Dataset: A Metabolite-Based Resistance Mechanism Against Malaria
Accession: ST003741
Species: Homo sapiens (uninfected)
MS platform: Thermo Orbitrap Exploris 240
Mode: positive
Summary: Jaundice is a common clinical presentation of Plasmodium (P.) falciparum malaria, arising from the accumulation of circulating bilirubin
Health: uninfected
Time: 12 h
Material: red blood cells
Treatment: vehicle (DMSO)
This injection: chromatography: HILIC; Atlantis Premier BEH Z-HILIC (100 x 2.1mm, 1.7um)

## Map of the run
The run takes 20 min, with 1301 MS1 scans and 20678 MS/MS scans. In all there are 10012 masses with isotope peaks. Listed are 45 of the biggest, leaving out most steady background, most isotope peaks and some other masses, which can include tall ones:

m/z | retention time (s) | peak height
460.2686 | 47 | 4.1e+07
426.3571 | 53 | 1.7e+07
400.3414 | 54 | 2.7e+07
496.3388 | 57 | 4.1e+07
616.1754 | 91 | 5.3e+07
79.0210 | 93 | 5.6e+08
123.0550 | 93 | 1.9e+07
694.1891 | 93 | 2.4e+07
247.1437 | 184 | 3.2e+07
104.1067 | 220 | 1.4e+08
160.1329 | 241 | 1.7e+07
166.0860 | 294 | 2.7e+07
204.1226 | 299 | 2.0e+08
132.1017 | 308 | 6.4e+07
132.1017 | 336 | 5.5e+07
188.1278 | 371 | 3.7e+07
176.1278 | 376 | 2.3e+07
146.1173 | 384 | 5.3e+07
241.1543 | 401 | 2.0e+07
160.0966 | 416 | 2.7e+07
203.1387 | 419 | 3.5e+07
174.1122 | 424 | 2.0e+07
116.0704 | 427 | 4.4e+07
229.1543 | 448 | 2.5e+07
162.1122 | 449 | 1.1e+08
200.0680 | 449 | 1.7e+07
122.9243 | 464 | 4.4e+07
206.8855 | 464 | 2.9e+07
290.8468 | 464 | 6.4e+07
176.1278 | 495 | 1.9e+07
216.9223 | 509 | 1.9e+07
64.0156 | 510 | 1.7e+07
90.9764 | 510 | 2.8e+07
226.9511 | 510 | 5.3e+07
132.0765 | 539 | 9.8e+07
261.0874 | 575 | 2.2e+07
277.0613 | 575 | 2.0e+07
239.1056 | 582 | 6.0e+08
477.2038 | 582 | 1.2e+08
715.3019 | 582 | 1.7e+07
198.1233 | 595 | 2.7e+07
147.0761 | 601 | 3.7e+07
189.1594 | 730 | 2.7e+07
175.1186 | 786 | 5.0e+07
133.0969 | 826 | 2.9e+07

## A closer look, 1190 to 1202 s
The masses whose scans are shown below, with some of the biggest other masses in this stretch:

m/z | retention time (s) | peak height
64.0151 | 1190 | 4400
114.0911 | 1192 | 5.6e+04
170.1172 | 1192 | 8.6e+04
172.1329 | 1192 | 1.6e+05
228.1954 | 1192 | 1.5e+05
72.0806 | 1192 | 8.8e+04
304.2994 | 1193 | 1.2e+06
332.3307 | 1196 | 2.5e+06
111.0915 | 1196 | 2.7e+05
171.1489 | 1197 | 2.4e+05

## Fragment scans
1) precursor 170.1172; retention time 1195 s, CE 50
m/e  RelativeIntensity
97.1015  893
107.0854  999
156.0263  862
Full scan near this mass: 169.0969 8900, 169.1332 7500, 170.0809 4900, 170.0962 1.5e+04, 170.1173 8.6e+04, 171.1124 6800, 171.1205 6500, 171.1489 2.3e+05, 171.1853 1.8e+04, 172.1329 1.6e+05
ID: Ion formula C9H16NO2+; adduct and structure open.
Peak formulas, by exact mass:
  97.1015 C7H13+ (loss of C2H3NO2)
  107.0854 C8H11+ (loss of CH5NO2)

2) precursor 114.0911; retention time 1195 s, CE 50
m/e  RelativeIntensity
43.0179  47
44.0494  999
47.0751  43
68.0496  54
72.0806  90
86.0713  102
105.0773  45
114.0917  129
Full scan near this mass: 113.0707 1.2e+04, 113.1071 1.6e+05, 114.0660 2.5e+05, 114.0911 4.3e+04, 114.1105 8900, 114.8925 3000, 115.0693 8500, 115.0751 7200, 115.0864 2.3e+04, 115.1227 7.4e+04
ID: Ion formula C6H12NO+; adduct and structure open.
Peak formulas, by exact mass:
  43.0179 C2H3O+ (loss of C4H9N)
  44.0494 C2H6N+ (loss of C4H6O)
  68.0496 C4H6N+ (loss of C2H6O)
  72.0806 C4H10N+ (loss of C2H2O)
  114.0917 C6H12NO+ (precursor)

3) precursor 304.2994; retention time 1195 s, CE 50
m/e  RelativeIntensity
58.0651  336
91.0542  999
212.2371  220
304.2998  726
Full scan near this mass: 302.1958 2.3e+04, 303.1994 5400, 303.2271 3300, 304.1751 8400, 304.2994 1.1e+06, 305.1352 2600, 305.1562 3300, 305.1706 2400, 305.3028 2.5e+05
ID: Benzododecinium, CCCCCCCCCCCC[N+](C)(C)Cc1ccccc1 or a close isomer (C21H38N, [M]+). Likely class: Benzene and substituted derivatives.
Peak formulas, by exact mass:
  58.0651 C3H8N+
  91.0542 C7H7+
  212.2371 C14H30N+ (loss of C7H8)
  304.2998 C21H38N+ (precursor)

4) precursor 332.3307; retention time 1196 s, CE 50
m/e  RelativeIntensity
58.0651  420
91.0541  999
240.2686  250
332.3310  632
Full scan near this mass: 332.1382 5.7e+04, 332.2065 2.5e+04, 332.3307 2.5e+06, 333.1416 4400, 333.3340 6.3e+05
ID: Benzyl-dimethyl-tetradecylammonium, CCCCCCCCCCCCCC[N+](C)(C)Cc1ccccc1 or a close isomer (C23H42N, [M]+). Likely class: Benzene and substituted derivatives.
Peak formulas, by exact mass:
  58.0651 C3H8N+
  91.0541 C7H7+
  240.2686 C16H34N+ (loss of C7H8)
  332.3310 C23H42N+ (precursor)

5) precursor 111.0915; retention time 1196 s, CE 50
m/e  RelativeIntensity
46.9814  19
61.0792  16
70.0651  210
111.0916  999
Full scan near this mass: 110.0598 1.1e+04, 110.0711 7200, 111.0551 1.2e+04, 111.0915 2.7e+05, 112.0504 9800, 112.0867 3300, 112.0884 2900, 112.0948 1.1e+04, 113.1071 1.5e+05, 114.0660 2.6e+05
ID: Ion formula C6H11N2+; adduct and structure open.
Peak formulas, by exact mass:
  70.0651 C4H8N+ (loss of C2H3N)
  111.0916 C6H11N2+ (precursor)

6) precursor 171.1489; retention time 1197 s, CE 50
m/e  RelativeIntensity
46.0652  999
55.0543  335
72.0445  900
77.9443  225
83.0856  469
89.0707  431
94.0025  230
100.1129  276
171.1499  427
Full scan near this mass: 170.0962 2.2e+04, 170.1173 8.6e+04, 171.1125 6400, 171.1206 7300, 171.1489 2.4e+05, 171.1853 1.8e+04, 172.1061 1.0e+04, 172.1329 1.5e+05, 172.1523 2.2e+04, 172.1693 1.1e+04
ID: 3-Cyclohexyl-1,1-dimethylurea, CN(C)C(=O)NC1CCCCC1; C9H18N2O, [M+H]+. No standard was run. Likely class: Organic carbonic acids and derivatives.
Peak formulas, by exact mass:
  46.0652 C2H8N+
  55.0543 C4H7+
  72.0445 C3H6NO+ (loss of C6H13N)
  83.0856 C6H11+ from *C1CCCCC1
  89.0707 C3H9N2O+ (loss of C6H10)
  100.1129 C6H14N+ from *NC1CCCCC1
  171.1499 C9H19N2O+ (precursor)
Ranked candidates for C9H18N2O [M+H]+:
  0.91 3-Cyclohexyl-1,1-dimethylurea, CN(C)C(=O)NC1CCCCC1
  0.09 something else

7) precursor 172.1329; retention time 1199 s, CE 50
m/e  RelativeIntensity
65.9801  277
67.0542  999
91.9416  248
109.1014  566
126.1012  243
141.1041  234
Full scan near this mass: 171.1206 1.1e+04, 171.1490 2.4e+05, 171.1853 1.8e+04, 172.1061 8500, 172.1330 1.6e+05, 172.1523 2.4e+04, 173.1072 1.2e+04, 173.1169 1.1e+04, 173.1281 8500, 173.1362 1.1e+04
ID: Ion formula C9H18NO2+; adduct and structure open. Likely class: Carboxylic acids and derivatives.
Peak formulas, by exact mass:
  67.0542 C5H7+
  109.1014 C8H13+ (loss of CH5NO2)

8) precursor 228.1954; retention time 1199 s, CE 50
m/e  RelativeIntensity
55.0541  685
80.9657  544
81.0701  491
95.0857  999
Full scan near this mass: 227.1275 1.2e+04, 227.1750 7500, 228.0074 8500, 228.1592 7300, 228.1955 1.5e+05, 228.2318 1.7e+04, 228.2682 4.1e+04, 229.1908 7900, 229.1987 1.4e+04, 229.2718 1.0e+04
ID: Ion formula C13H26NO2+; adduct and structure open.
Peak formulas, by exact mass:
  55.0541 C4H7+
  81.0701 C6H9+
  95.0857 C7H11+
Ranked candidates for C13H22O2 [M+NH4]+:
  0.35 Neryl propionate, CCC(=O)OCC=C(C)CCC=C(C)C
  0.65 something else

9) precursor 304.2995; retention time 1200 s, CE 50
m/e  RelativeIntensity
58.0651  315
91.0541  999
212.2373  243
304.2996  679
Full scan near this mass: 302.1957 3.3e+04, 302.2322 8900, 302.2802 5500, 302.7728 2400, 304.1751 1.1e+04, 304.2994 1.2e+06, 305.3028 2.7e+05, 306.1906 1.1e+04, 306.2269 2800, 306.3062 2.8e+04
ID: Benzododecinium, CCCCCCCCCCCC[N+](C)(C)Cc1ccccc1 or a close isomer (C21H38N, [M]+). Likely class: Benzene and substituted derivatives.
Peak formulas, by exact mass:
  58.0651 C3H8N+
  91.0541 C7H7+
  212.2373 C14H30N+ (loss of C7H8)
  304.2996 C21H38N+ (precursor)

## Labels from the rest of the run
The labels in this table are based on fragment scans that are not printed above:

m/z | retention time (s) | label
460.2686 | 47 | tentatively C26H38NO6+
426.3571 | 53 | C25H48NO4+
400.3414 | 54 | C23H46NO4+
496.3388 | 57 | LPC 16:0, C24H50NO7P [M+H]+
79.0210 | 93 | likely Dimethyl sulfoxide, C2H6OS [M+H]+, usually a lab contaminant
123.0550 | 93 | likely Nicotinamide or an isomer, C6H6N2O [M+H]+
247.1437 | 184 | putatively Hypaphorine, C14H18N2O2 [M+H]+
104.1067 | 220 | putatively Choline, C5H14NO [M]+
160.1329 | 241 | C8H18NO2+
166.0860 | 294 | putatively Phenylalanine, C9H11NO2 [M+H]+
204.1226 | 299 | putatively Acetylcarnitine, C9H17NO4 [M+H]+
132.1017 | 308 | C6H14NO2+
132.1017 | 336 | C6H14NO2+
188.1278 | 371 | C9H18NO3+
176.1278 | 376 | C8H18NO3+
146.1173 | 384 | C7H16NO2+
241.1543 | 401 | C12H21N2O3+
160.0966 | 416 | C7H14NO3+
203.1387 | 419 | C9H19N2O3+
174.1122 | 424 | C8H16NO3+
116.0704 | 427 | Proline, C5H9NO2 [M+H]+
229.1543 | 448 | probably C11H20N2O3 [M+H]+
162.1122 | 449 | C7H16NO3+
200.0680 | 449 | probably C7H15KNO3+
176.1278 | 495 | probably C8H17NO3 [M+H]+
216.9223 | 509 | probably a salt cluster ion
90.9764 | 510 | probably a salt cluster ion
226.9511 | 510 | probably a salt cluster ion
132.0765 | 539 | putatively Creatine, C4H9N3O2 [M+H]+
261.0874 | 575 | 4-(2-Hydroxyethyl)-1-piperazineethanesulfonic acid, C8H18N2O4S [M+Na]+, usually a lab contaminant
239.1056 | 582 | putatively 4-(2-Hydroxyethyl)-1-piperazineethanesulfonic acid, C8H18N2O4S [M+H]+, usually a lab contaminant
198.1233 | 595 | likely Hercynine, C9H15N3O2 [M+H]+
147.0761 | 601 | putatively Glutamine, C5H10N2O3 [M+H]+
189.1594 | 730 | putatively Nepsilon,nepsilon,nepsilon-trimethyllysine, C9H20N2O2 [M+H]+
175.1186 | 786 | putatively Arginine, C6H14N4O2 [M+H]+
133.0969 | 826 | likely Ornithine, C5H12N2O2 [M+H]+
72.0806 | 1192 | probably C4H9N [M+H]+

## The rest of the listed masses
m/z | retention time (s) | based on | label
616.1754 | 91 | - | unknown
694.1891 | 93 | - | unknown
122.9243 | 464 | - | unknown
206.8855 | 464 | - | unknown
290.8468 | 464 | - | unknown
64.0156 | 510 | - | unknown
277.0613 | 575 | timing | probably [M+K]+ of the molecule that gives 261.0874 (C8H18N2O4S), usually a lab contaminant
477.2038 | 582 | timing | probably [2M+H]+ of the molecule that gives 239.1056 (C8H18N2O4S), usually a lab contaminant
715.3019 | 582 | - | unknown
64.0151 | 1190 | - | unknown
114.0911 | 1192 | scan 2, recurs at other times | C6H12NO+ (perhaps background, or a peak's tail)
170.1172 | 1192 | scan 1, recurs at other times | C9H16NO2+ (perhaps background, or a peak's tail)
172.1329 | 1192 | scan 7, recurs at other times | C9H18NO2+ (perhaps background, or a peak's tail)
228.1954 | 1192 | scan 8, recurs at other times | C13H26NO2+ (perhaps background, or a peak's tail)
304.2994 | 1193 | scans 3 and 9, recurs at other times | Benzododecinium or an isomer, C21H38N [M]+, usually a lab contaminant (perhaps background, or a peak's tail)
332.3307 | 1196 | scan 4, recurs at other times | Benzyl-dimethyl-tetradecylammonium or an isomer, C23H42N [M]+, usually a lab contaminant (perhaps background, or a peak's tail)
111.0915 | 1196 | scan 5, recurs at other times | C6H11N2+ (perhaps background, or a peak's tail)
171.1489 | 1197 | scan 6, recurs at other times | 3-Cyclohexyl-1,1-dimethylurea, C9H18N2O [M+H]+ (perhaps background, or a peak's tail)

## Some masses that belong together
- At 575 s, 2 masses probably come from one molecule, 4-(2-Hydroxyethyl)-1-piperazineethanesulfonic acid (C8H18N2O4S), usually a lab contaminant: 261.0874 [M+Na]+ and 277.0613 [M+K]+.
- At 582 s, 2 masses probably come from one molecule, putatively 4-(2-Hydroxyethyl)-1-piperazineethanesulfonic acid (C8H18N2O4S), usually a lab contaminant: 239.1056 [M+H]+ and 477.2038 [2M+H]+.